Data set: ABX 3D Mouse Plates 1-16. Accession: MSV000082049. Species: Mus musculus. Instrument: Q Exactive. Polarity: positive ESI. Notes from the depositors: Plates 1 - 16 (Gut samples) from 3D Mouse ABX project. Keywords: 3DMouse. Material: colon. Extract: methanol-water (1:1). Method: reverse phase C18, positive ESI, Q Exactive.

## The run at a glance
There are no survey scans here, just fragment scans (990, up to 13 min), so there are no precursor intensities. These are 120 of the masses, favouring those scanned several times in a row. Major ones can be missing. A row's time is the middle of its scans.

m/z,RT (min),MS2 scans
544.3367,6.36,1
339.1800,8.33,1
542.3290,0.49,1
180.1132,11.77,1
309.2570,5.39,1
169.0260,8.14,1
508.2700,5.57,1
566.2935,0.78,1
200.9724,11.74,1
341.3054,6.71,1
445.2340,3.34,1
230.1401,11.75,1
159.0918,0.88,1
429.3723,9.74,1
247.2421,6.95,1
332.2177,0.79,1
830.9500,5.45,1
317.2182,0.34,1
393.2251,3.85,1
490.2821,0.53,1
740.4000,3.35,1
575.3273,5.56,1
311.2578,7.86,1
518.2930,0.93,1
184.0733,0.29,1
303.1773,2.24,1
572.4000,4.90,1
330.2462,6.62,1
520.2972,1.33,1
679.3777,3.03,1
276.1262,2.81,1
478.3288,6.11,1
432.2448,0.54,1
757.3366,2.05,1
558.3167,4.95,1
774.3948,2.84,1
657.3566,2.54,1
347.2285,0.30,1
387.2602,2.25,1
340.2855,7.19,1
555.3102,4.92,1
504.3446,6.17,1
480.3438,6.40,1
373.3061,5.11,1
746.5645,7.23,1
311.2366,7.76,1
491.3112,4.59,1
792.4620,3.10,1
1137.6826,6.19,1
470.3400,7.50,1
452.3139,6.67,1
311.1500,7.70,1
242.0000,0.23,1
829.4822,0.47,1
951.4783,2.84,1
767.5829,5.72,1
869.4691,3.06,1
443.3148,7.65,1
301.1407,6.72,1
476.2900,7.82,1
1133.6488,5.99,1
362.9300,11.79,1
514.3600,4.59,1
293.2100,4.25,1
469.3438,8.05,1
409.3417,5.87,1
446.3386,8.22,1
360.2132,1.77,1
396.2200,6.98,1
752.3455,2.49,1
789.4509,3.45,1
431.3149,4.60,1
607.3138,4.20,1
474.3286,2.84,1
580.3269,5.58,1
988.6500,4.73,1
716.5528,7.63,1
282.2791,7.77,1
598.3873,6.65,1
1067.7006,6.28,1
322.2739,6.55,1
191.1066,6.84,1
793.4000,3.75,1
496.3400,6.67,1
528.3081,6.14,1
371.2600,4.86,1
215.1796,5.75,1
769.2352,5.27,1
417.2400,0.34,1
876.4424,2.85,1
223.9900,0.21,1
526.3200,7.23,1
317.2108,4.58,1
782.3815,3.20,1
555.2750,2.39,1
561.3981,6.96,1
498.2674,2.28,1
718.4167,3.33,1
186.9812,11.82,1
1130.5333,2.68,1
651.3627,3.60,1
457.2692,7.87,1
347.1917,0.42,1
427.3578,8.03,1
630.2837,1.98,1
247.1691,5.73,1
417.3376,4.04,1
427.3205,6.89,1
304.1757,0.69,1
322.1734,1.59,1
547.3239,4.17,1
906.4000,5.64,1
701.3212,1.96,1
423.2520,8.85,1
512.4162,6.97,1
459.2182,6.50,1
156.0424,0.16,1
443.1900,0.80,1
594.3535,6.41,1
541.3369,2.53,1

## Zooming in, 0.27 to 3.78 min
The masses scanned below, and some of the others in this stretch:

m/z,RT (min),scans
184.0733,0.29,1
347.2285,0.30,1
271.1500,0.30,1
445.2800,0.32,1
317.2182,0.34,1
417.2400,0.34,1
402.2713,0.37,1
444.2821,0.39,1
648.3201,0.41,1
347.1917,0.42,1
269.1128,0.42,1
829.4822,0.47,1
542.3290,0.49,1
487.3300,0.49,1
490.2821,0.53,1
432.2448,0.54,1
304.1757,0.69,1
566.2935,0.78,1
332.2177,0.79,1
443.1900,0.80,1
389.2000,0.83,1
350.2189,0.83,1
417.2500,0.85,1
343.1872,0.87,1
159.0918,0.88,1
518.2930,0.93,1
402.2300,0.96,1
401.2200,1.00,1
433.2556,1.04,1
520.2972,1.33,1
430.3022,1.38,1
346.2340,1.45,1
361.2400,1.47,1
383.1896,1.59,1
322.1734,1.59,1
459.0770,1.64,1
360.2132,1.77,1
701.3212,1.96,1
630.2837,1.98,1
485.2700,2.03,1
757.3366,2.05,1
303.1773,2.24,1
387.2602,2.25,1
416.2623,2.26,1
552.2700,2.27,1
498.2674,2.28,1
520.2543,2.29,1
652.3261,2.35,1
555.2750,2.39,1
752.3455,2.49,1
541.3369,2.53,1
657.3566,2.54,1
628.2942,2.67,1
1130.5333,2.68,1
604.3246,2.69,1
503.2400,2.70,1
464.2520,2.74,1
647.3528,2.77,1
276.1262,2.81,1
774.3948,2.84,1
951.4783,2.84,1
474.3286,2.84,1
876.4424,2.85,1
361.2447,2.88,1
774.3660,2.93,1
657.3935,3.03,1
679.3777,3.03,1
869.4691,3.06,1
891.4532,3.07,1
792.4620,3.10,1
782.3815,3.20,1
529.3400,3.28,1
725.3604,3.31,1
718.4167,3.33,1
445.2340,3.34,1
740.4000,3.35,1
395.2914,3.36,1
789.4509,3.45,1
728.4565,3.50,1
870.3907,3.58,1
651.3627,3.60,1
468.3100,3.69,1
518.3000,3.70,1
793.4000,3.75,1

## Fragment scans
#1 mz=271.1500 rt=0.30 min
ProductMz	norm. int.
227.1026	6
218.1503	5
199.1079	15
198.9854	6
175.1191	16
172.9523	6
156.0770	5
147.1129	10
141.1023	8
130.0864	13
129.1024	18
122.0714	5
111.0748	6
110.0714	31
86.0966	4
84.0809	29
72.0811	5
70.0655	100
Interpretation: Low-mass fragments fit 156.0770 C6H10N3O2+, 147.1129 C6H15N2O2+, 122.0714 C6H8N3+, 110.0714 C5H8N3+, 70.0655 C4H8N+. No formula scored well. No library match.

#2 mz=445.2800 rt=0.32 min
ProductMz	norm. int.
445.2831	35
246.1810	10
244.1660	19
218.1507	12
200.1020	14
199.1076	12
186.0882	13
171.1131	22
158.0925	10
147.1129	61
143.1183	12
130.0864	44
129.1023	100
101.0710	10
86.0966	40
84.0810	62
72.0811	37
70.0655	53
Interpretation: Low-mass fragments fit 171.1131 C8H15N2O2+, 158.0925 C6H12N3O2+, 147.1129 C6H15N2O2+, 143.1183 C7H15N2O+, 130.0864 C6H12NO2+, 129.1023 C6H13N2O+, 101.0710 C4H9N2O+, 86.0966 C5H12N+, 84.0810 C5H10N+, 72.0811 C4H10N+, 70.0655 C4H8N+. Ranked ion formulas (unconfirmed): C24H37N4O4+ 0.09. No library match.

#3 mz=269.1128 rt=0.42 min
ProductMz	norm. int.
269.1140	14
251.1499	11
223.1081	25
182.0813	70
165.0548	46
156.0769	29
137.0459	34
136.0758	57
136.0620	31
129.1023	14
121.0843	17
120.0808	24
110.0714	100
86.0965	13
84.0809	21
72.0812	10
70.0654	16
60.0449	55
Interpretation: Tentatively Ser-Tyr, NC(CO)C(=O)NC(Cc1ccc(O)cc1)C(=O)O or a related isomer (C12H16N2O5, [M+H]+). Likely class: Carboxylic acids and derivatives.
Peak assignments: m/z 60.0449 C2H6NO+; m/z 70.0654 C4H8N+; m/z 72.0812 C4H10N+; m/z 84.0809 C5H10N+; m/z 86.0965 C5H12N+; m/z 120.0808 C8H10N+; m/z 129.1023 C6H13N2O+; m/z 136.0758 C8H10NO+; m/z 165.0548 C9H9O3+; m/z 182.0813 C9H12NO3+ loss of C3H5NO2; m/z 223.1081 C11H15N2O3+ loss of CH2O2; m/z 269.1140 C12H17N2O5+ precursor

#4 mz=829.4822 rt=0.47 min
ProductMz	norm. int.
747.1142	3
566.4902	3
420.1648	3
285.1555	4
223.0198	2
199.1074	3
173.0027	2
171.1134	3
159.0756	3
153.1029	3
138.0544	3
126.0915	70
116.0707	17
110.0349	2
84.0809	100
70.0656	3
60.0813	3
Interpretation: Low-mass fragments fit 126.0915 C7H12NO+, 116.0707 C5H10NO2+, 84.0809 C5H10N+. No formula scored well. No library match.

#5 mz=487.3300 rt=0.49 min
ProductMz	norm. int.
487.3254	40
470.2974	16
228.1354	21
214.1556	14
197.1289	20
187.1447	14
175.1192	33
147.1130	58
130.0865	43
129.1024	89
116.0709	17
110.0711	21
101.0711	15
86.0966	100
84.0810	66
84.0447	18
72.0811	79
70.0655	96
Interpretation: Low-mass fragments fit 147.1130 C6H15N2O2+, 130.0865 C6H12NO2+, 129.1024 C6H13N2O+, 116.0709 C5H10NO2+, 110.0711 C5H8N3+, 101.0711 C4H9N2O+, 86.0966 C5H12N+, 84.0810 C5H10N+, 84.0447 C4H6NO+, 72.0811 C4H10N+, 70.0655 C4H8N+. No formula scored well. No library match.

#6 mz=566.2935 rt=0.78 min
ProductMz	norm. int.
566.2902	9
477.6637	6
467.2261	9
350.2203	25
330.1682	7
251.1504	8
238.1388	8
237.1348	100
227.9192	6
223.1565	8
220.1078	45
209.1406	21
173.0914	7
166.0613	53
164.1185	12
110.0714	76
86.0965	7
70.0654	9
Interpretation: Ion formula probably C25H40N7O8+.
Peak assignments: m/z 70.0654 C4H8N+; m/z 86.0965 C5H12N+; m/z 110.0714 C5H8N3+; m/z 164.1185 C9H14N3+; m/z 166.0613 C7H8N3O2+; m/z 209.1406 C10H17N4O+; m/z 220.1078 C11H14N3O2+; m/z 223.1565 C11H19N4O+; m/z 330.1682 C15H20N7O2+; m/z 467.2261 C20H31N6O7+ loss of C5H9NO; m/z 566.2902 C25H40N7O8+ precursor

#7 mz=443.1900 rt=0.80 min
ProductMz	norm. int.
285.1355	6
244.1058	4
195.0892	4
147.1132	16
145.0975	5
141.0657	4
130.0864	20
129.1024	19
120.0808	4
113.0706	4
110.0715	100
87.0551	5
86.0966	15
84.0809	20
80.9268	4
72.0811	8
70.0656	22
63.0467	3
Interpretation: Low-mass fragments fit 147.1132 C6H15N2O2+, 130.0864 C6H12NO2+, 129.1024 C6H13N2O+, 110.0715 C5H8N3+, 87.0551 C3H7N2O+, 86.0966 C5H12N+, 84.0809 C5H10N+, 72.0811 C4H10N+, 70.0656 C4H8N+. No formula scored well. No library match.

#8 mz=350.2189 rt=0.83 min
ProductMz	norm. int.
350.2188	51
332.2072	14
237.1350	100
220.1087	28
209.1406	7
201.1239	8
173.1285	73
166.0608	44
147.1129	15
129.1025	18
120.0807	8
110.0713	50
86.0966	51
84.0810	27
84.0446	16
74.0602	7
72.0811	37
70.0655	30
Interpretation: Ion formula probably C17H28N5O3+.
Peak assignments: m/z 70.0655 C4H8N+; m/z 72.0811 C4H10N+; m/z 74.0602 C3H8NO+; m/z 84.0446 C4H6NO+; m/z 84.0810 C5H10N+; m/z 86.0966 C5H12N+; m/z 110.0713 C5H8N3+; m/z 120.0807 C8H10N+; m/z 129.1025 C6H13N2O+; m/z 147.1129 C6H15N2O2+; m/z 166.0608 C7H8N3O2+; m/z 173.1285 C8H17N2O2+; m/z 201.1239 C9H17N2O3+; m/z 209.1406 C10H17N4O+; m/z 220.1087 C11H14N3O2+; m/z 237.1350 C11H17N4O2+; m/z 332.2072 C17H26N5O2+ loss of H2O; m/z 350.2188 C17H28N5O3+ precursor

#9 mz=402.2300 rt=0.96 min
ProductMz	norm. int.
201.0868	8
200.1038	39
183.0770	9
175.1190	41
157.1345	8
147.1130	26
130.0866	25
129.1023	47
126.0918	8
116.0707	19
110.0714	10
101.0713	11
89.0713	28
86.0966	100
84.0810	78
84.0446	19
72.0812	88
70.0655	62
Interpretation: Low-mass fragments fit 157.1345 C8H17N2O+, 147.1130 C6H15N2O2+, 130.0866 C6H12NO2+, 129.1023 C6H13N2O+, 126.0918 C7H12NO+, 116.0707 C5H10NO2+, 110.0714 C5H8N3+, 101.0713 C4H9N2O+, 89.0713 C3H9N2O+, 86.0966 C5H12N+, 84.0810 C5H10N+, 84.0446 C4H6NO+, 72.0812 C4H10N+, 70.0655 C4H8N+. No formula scored well. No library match.

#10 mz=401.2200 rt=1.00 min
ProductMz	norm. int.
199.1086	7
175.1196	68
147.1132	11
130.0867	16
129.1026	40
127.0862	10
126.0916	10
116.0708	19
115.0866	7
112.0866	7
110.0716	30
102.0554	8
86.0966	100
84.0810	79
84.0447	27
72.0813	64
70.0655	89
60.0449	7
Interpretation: Low-mass fragments fit 147.1132 C6H15N2O2+, 130.0867 C6H12NO2+, 129.1026 C6H13N2O+, 126.0916 C7H12NO+, 116.0708 C5H10NO2+, 115.0866 C5H11N2O+, 112.0866 C5H10N3+, 110.0716 C5H8N3+, 102.0554 C4H8NO2+, 86.0966 C5H12N+, 84.0810 C5H10N+, 84.0447 C4H6NO+, 72.0813 C4H10N+, 70.0655 C4H8N+, 60.0449 C2H6NO+. No formula scored well. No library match.

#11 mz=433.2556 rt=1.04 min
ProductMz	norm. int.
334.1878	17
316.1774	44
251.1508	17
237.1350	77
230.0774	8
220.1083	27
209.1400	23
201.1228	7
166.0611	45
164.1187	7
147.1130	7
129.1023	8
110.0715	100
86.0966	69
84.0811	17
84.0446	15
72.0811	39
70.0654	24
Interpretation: Low-mass fragments fit 147.1130 C6H15N2O2+, 129.1023 C6H13N2O+, 110.0715 C5H8N3+, 86.0966 C5H12N+, 84.0811 C5H10N+, 84.0446 C4H6NO+, 72.0811 C4H10N+, 70.0654 C4H8N+. Ranked ion formulas (unconfirmed): C21H33N6O4+ 0.18. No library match.

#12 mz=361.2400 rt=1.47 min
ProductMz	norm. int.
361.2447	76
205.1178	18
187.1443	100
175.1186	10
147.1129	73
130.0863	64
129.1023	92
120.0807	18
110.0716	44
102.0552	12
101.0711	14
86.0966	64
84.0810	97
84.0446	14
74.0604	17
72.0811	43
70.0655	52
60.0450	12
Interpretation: Low-mass fragments fit 147.1129 C6H15N2O2+, 130.0863 C6H12NO2+, 129.1023 C6H13N2O+, 120.0807 C8H10N+, 110.0716 C5H8N3+, 102.0552 C4H8NO2+, 101.0711 C4H9N2O+, 86.0966 C5H12N+, 84.0810 C5H10N+, 84.0446 C4H6NO+, 74.0604 C3H8NO+, 72.0811 C4H10N+, 70.0655 C4H8N+, 60.0450 C2H6NO+. No formula scored well. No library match.

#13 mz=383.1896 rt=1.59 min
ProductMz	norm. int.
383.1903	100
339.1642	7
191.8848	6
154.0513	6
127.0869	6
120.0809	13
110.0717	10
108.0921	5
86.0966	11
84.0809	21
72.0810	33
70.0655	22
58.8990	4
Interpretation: Ion formula probably C15H28N4NaO6+. This ion alone may not settle the call.
Peak assignments: m/z 70.0655 C4H8N+; m/z 72.0810 C4H10N+; m/z 84.0809 C5H10N+; m/z 86.0966 C5H12N+; m/z 110.0717 C5H8N3+; m/z 120.0809 C8H10N+; m/z 127.0869 C6H11N2O+; m/z 339.1642 C13H24N4NaO5+ loss of C2H4O; m/z 383.1903 C15H28N4NaO6+ precursor

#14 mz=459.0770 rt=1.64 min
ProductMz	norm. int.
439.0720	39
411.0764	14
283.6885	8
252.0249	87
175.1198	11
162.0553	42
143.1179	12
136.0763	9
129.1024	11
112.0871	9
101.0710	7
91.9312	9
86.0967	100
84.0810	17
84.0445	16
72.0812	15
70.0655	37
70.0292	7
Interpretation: Precursor loses HF to 439.0720. Low-mass fragments fit 136.0763 C8H10NO+, 129.1024 C6H13N2O+, 112.0871 C5H10N3+, 101.0710 C4H9N2O+, 86.0967 C5H12N+, 84.0810 C5H10N+, 84.0445 C4H6NO+, 72.0812 C4H10N+, 70.0655 C4H8N+, 70.0292 C3H4NO+. No formula scored well. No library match.

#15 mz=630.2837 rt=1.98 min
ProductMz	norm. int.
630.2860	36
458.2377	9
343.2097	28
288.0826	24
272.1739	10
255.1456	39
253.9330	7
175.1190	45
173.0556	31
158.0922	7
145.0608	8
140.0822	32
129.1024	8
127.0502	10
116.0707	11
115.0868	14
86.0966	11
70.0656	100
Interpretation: C24H40N9O11+; most likely C24H39N9O11 as [M+H]+. No structure assigned.
Peak assignments: m/z 70.0656 C4H8N+; m/z 86.0966 C5H12N+; m/z 115.0868 C5H11N2O+; m/z 116.0707 C5H10NO2+; m/z 127.0502 C5H7N2O2+; m/z 129.1024 C6H13N2O+; m/z 140.0822 C6H10N3O+; m/z 145.0608 C5H9N2O3+; m/z 158.0922 C6H12N3O2+; m/z 173.0556 C6H9N2O4+; m/z 175.1190 C6H15N4O2+; m/z 255.1456 C11H19N4O3+; m/z 288.0826 C10H14N3O7+; m/z 343.2097 C14H27N6O4+; m/z 630.2860 C24H40N9O11+ precursor

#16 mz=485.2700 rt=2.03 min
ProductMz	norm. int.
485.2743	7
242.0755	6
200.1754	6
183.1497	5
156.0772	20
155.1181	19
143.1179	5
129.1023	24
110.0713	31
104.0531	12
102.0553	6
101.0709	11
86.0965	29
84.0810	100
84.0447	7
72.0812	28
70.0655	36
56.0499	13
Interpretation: C21H37N6O7+; most likely C21H36N6O7 as [M+H]+. No structure assigned. This scan alone may not settle the call.
Peak assignments: m/z 56.0499 C3H6N+; m/z 70.0655 C4H8N+; m/z 72.0812 C4H10N+; m/z 84.0447 C4H6NO+; m/z 84.0810 C5H10N+; m/z 86.0965 C5H12N+; m/z 101.0709 C4H9N2O+; m/z 102.0553 C4H8NO2+; m/z 110.0713 C5H8N3+; m/z 129.1023 C6H13N2O+; m/z 143.1179 C7H15N2O+; m/z 155.1181 C8H15N2O+; m/z 156.0772 C6H10N3O2+; m/z 183.1497 C10H19N2O+; m/z 200.1754 C10H22N3O+; m/z 485.2743 C21H37N6O7+ precursor

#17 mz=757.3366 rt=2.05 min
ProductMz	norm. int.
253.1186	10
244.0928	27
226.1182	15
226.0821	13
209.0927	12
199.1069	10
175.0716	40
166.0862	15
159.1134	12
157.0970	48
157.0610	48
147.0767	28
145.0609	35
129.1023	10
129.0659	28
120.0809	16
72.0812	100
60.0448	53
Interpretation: Low-mass fragments fit 159.1134 C7H15N2O2+, 157.0610 C6H9N2O3+, 147.0767 C5H11N2O3+, 145.0609 C5H9N2O3+, 129.1023 C6H13N2O+, 129.0659 C5H9N2O2+, 120.0809 C8H10N+, 72.0812 C4H10N+, 60.0448 C2H6NO+. Ranked ion formulas (unconfirmed): C30H53N4O18+ 0.12. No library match.

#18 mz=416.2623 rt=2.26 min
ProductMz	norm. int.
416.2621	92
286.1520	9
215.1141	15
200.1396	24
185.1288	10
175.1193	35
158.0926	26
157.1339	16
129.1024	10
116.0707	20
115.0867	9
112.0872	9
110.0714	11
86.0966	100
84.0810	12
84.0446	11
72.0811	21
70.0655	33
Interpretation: Low-mass fragments fit 158.0926 C6H12N3O2+, 157.1339 C8H17N2O+, 129.1024 C6H13N2O+, 116.0707 C5H10NO2+, 115.0867 C5H11N2O+, 112.0872 C5H10N3+, 110.0714 C5H8N3+, 86.0966 C5H12N+, 84.0810 C5H10N+, 84.0446 C4H6NO+, 72.0811 C4H10N+, 70.0655 C4H8N+. Ranked ion formulas (unconfirmed): C17H34N7O5+ 0.12. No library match. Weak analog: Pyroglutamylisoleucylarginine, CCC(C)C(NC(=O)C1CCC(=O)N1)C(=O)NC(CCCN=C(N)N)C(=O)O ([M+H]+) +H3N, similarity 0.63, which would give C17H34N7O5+.

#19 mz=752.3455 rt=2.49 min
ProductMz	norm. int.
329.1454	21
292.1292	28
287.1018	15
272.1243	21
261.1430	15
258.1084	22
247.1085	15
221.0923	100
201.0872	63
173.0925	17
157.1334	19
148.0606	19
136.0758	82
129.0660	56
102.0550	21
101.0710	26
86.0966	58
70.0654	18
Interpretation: C33H50N7O13+; most likely C33H49N7O13 as [M+H]+. No structure assigned.
Chance of each structure for C33H49N7O13 [M+H]+: CC(C)CC(NC(=O)C(C)NC(=O)C(CCC(=O)O)NC(=O)C(C)NC(=O)CNC(=O)C(N)Cc1ccc(O)cc1)C(=O)NC(CCC(=O)O)C(=O)O (in silico) (0.07); CCC(C)C(NC(=O)C(C)NC(=O)C(CCC(=O)O)NC(=O)C(C)NC(=O)CNC(=O)C(N)Cc1ccc(O)cc1)C(=O)NC(CCC(=O)O)C(=O)O (in silico) (0.03); none of these (0.90)
Peak assignments: m/z 70.0654 C4H8N+; m/z 86.0966 C5H12N+; m/z 101.0710 C4H9N2O+; m/z 102.0550 C4H8NO2+; m/z 129.0660 C5H9N2O2+; m/z 136.0758 C8H10NO+; m/z 148.0606 C5H10NO4+; m/z 157.1334 C8H17N2O+; m/z 173.0925 C7H13N2O3+; m/z 201.0872 C8H13N2O4+; m/z 221.0923 C11H13N2O3+; m/z 247.1085 C13H15N2O3+; m/z 258.1084 C10H16N3O5+; m/z 272.1243 C11H18N3O5+; m/z 292.1292 C14H18N3O4+

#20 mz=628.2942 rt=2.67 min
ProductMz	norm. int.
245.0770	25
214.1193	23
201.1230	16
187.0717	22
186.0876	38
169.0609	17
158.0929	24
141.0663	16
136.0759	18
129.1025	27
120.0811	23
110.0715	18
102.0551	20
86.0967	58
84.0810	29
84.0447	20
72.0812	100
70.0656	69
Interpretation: Ion formula probably C26H42N7O11+.
Peak assignments: m/z 70.0656 C4H8N+; m/z 72.0812 C4H10N+; m/z 84.0447 C4H6NO+; m/z 84.0810 C5H10N+; m/z 86.0967 C5H12N+; m/z 102.0551 C4H8NO2+; m/z 110.0715 C5H8N3+; m/z 120.0811 C8H10N+; m/z 129.1025 C6H13N2O+; m/z 136.0759 C8H10NO+; m/z 141.0663 C6H9N2O2+; m/z 158.0929 C6H12N3O2+; m/z 169.0609 C7H9N2O3+; m/z 186.0876 C7H12N3O3+; m/z 187.0717 C7H11N2O4+; m/z 201.1230 C9H17N2O3+; m/z 214.1193 C9H16N3O3+; m/z 245.0770 C9H13N2O6+

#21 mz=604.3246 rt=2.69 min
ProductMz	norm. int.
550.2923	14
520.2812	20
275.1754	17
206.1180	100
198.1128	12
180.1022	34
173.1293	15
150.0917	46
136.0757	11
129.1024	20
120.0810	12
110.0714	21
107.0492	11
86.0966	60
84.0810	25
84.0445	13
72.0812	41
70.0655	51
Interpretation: Ion formula probably C31H46N3O9+.
Chance of each structure for C31H45N3O9 [M+H]+: O=C(CCc1ccc(O)cc1)NCCCN(CCCCNCC(=O)C(O)C(O)C(O)CO)C(=O)CCc1ccc(O)cc1 (in silico) (0.14); none of these (0.86)
Peak assignments: m/z 70.0655 C4H8N+; m/z 72.0812 C4H10N+; m/z 84.0445 C4H6NO+; m/z 84.0810 C5H10N+; m/z 86.0966 C5H12N+; m/z 107.0492 C7H7O+; m/z 110.0714 C5H8N3+; m/z 120.0810 C8H10N+; m/z 129.1024 C6H13N2O+; m/z 136.0757 C8H10NO+; m/z 150.0917 C9H12NO+; m/z 173.1293 C8H17N2O2+; m/z 180.1022 C10H14NO2+; m/z 198.1128 C10H16NO3+; m/z 206.1180 C12H16NO2+; m/z 275.1754 C16H23N2O2+; m/z 520.2812 C30H38N3O5+; m/z 550.2923 C31H40N3O6+ loss of 3 H2O

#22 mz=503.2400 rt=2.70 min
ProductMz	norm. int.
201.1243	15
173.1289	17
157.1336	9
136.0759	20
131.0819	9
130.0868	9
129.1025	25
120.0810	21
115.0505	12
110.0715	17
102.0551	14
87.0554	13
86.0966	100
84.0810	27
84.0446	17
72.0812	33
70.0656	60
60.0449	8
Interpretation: Low-mass fragments fit 173.1289 C8H17N2O2+, 157.1336 C8H17N2O+, 136.0759 C8H10NO+, 131.0819 C5H11N2O2+, 130.0868 C6H12NO2+, 129.1025 C6H13N2O+, 120.0810 C8H10N+, 115.0505 C4H7N2O2+, 110.0715 C5H8N3+, 102.0551 C4H8NO2+, 87.0554 C3H7N2O+, 86.0966 C5H12N+, 84.0810 C5H10N+, 84.0446 C4H6NO+, 72.0812 C4H10N+, 70.0656 C4H8N+, 60.0449 C2H6NO+. Ranked ion formulas (unconfirmed): C26H35N2O8+ 0.11. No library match.

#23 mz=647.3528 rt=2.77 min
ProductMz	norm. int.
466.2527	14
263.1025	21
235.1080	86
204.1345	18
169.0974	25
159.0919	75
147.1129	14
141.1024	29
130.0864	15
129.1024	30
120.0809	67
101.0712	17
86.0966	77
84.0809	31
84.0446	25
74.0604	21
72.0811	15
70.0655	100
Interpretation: Low-mass fragments fit 169.0974 C8H13N2O2+, 159.0919 C10H11N2+, 147.1129 C6H15N2O2+, 141.1024 C7H13N2O+, 130.0864 C6H12NO2+, 129.1024 C6H13N2O+, 120.0809 C8H10N+, 101.0712 C4H9N2O+, 86.0966 C5H12N+, 84.0809 C5H10N+, 84.0446 C4H6NO+, 74.0604 C3H8NO+, 72.0811 C4H10N+, 70.0655 C4H8N+. Ranked ion formulas (unconfirmed): C34H51N2O10+ 0.10. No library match.

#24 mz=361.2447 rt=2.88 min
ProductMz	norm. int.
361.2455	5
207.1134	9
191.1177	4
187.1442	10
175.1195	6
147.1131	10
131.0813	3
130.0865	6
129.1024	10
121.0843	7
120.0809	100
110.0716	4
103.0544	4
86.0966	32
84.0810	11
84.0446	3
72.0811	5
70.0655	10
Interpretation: Tentatively threonylisoleucyllysine, CCC(C)C(NC(=O)C(N)C(C)O)C(=O)NC(CCCCN)C(=O)O or a related isomer (C16H32N4O5, [M+H]+). Likely class: Polypeptides.
Chance of each structure for C16H32N4O5 [M+H]+: threonylisoleucyllysine, CCC(C)C(NC(=O)C(N)C(C)O)C(=O)NC(CCCCN)C(=O)O (0.05); threonylleucyllysine, CC(C)CC(NC(=O)C(N)C(C)O)C(=O)NC(CCCCN)C(=O)O (0.05); none of these (0.90)
Peak assignments: m/z 70.0655 C4H8N+; m/z 72.0811 C4H10N+; m/z 84.0810 C5H10N+; m/z 86.0966 C5H12N+; m/z 103.0544 C8H7+; m/z 120.0809 C8H10N+; m/z 129.1024 C6H13N2O+; m/z 130.0865 C6H12NO2+; m/z 147.1131 C6H15N2O2+; m/z 175.1195 C6H15N4O2+; m/z 187.1442 C9H19N2O2+; m/z 361.2455 C16H33N4O5+ precursor

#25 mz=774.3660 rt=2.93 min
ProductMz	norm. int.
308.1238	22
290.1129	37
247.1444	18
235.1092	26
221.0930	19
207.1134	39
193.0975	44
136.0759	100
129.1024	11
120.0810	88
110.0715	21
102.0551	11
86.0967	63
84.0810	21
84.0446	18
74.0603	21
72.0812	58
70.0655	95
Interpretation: Ion formula probably C36H52N7O12+.
Peak assignments: m/z 70.0655 C4H8N+; m/z 72.0812 C4H10N+; m/z 74.0603 C3H8NO+; m/z 84.0446 C4H6NO+; m/z 84.0810 C5H10N+; m/z 86.0967 C5H12N+; m/z 102.0551 C4H8NO2+; m/z 110.0715 C5H8N3+; m/z 120.0810 C8H10N+; m/z 129.1024 C6H13N2O+; m/z 136.0759 C8H10NO+; m/z 193.0975 C10H13N2O2+; m/z 207.1134 C11H15N2O2+; m/z 221.0930 C11H13N2O3+; m/z 235.1092 C12H15N2O3+; m/z 247.1444 C14H19N2O2+; m/z 308.1238 C14H18N3O5+

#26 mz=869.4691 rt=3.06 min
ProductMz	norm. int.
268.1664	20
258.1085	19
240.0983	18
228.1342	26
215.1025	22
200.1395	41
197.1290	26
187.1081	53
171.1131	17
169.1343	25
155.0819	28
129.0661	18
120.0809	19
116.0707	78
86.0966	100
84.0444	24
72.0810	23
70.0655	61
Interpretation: Low-mass fragments fit 171.1131 C8H15N2O2+, 169.1343 C9H17N2O+, 155.0819 C7H11N2O2+, 129.0661 C5H9N2O2+, 120.0809 C8H10N+, 116.0707 C5H10NO2+, 86.0966 C5H12N+, 84.0444 C4H6NO+, 72.0810 C4H10N+, 70.0655 C4H8N+. No formula scored well. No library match.

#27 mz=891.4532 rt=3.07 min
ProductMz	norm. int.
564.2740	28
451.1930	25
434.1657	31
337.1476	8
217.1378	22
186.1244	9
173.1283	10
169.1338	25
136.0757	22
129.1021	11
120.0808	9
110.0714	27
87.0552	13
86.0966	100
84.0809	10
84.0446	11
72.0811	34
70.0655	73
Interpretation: Low-mass fragments fit 169.1338 C9H17N2O+, 136.0757 C8H10NO+, 120.0808 C8H10N+, 110.0714 C5H8N3+, 87.0552 C3H7N2O+, 86.0966 C5H12N+, 84.0809 C5H10N+, 84.0446 C4H6NO+, 72.0811 C4H10N+, 70.0655 C4H8N+. No formula scored well. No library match.

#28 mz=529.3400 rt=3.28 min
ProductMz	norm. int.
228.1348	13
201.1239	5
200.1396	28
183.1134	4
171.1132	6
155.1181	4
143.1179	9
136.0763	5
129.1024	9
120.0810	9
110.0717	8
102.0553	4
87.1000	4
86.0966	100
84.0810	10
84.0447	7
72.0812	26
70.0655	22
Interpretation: Low-mass fragments fit 171.1132 C8H15N2O2+, 136.0763 C8H10NO+, 129.1024 C6H13N2O+, 120.0810 C8H10N+, 86.0966 C5H12N+, 84.0810 C5H10N+, 84.0447 C4H6NO+, 72.0812 C4H10N+, 70.0655 C4H8N+. No formula scored well. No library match.

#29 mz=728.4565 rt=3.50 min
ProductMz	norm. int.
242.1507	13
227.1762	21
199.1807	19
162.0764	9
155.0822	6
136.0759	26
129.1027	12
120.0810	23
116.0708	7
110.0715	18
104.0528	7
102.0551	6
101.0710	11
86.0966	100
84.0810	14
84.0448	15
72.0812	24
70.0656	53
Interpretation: Low-mass fragments fit 136.0759 C8H10NO+, 129.1027 C6H13N2O+, 120.0810 C8H10N+, 116.0708 C5H10NO2+, 110.0715 C5H8N3+, 102.0551 C4H8NO2+, 101.0710 C4H9N2O+, 86.0966 C5H12N+, 84.0810 C5H10N+, 84.0448 C4H6NO+, 72.0812 C4H10N+, 70.0656 C4H8N+. No formula scored well. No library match.

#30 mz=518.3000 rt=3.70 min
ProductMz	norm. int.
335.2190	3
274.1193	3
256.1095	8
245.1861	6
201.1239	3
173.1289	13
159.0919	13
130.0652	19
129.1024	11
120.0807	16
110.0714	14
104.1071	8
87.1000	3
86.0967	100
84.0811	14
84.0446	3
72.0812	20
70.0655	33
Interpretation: Low-mass fragments fit 173.1289 C8H17N2O2+, 159.0919 C10H11N2+, 130.0652 C9H8N+, 129.1024 C6H13N2O+, 120.0807 C8H10N+, 110.0714 C5H8N3+, 104.1071 C5H14NO+, 86.0967 C5H12N+, 84.0811 C5H10N+, 72.0812 C4H10N+, 70.0655 C4H8N+. No formula scored well. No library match.

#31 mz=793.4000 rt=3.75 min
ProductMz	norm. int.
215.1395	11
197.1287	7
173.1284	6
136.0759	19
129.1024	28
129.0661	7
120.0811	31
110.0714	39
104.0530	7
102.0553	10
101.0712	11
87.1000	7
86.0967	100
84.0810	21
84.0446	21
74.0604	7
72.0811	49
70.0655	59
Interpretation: Low-mass fragments fit 136.0759 C8H10NO+, 129.1024 C6H13N2O+, 129.0661 C5H9N2O2+, 120.0811 C8H10N+, 110.0714 C5H8N3+, 102.0553 C4H8NO2+, 101.0712 C4H9N2O+, 86.0967 C5H12N+, 84.0810 C5H10N+, 84.0446 C4H6NO+, 74.0604 C3H8NO+, 72.0811 C4H10N+, 70.0655 C4H8N+. No formula scored well. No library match.

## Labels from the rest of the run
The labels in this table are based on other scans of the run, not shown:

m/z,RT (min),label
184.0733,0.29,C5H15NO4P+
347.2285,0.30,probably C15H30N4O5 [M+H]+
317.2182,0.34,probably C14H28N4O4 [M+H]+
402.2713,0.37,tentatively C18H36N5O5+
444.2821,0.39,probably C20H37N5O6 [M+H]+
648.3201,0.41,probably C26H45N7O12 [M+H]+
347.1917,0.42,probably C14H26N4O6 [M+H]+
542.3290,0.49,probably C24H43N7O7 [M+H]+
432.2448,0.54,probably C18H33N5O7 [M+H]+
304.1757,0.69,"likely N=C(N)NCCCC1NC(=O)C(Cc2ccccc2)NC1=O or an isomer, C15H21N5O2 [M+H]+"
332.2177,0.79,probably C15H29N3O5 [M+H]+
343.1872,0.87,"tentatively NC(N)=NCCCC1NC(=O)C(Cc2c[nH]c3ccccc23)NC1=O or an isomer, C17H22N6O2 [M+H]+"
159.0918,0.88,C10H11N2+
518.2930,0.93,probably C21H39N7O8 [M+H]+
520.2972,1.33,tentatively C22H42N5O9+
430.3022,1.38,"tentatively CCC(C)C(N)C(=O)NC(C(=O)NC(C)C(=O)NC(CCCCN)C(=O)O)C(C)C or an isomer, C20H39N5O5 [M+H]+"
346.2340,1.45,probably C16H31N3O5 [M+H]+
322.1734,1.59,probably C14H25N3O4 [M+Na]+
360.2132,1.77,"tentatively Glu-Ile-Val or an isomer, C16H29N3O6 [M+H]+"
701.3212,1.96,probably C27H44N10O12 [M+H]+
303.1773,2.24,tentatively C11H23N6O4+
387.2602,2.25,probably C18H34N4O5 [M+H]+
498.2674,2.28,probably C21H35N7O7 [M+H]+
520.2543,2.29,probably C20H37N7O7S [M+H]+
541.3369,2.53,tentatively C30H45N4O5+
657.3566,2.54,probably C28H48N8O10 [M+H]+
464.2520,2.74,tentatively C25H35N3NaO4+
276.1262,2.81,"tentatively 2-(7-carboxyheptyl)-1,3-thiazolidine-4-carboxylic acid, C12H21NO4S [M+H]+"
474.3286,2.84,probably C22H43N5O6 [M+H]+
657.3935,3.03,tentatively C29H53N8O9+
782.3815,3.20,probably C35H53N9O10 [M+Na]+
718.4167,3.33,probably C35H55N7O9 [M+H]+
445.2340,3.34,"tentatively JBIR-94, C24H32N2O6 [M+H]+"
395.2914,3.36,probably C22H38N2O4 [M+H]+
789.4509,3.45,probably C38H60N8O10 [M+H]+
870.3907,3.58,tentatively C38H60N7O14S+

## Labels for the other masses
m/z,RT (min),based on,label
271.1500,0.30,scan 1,no label
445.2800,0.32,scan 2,no label
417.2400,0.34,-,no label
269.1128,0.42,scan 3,"tentatively Ser-Tyr or an isomer, C12H16N2O5 [M+H]+"
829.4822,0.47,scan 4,no label
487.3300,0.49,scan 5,no label
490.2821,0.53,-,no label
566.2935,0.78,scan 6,tentatively C25H40N7O8+
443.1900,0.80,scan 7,no label
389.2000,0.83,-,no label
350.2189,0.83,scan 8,tentatively C17H28N5O3+
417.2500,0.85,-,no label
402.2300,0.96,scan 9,no label
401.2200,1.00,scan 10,no label
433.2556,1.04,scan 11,no label
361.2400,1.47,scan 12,no label
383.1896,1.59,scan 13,tentatively C15H28N4NaO6+
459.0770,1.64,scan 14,no label
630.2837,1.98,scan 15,probably C24H39N9O11 [M+H]+
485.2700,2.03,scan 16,probably C21H36N6O7 [M+H]+
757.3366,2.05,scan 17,no label
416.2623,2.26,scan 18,no label
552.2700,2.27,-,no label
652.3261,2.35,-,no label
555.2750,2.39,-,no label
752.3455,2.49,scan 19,probably C33H49N7O13 [M+H]+
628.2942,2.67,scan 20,tentatively C26H42N7O11+
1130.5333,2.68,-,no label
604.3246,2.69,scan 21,tentatively C31H46N3O9+
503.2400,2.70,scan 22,no label
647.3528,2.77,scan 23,no label
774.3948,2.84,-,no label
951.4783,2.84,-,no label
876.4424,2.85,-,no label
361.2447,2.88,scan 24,"tentatively threonylisoleucyllysine or an isomer, C16H32N4O5 [M+H]+"
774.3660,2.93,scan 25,tentatively C36H52N7O12+
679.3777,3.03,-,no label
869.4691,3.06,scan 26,no label
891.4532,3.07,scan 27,no label
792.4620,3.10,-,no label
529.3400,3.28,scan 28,no label
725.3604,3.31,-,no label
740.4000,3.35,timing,probably [M+Na]+ of the molecule that gives 718.4167 (C35H55N7O9)
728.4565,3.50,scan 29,no label
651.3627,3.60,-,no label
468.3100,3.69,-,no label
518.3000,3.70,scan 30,no label
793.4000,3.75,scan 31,no label

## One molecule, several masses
- At 3.33 min, 2 masses probably come from one molecule, C35H55N7O9: 718.4167 [M+H]+ and 740.4000 [M+Na]+.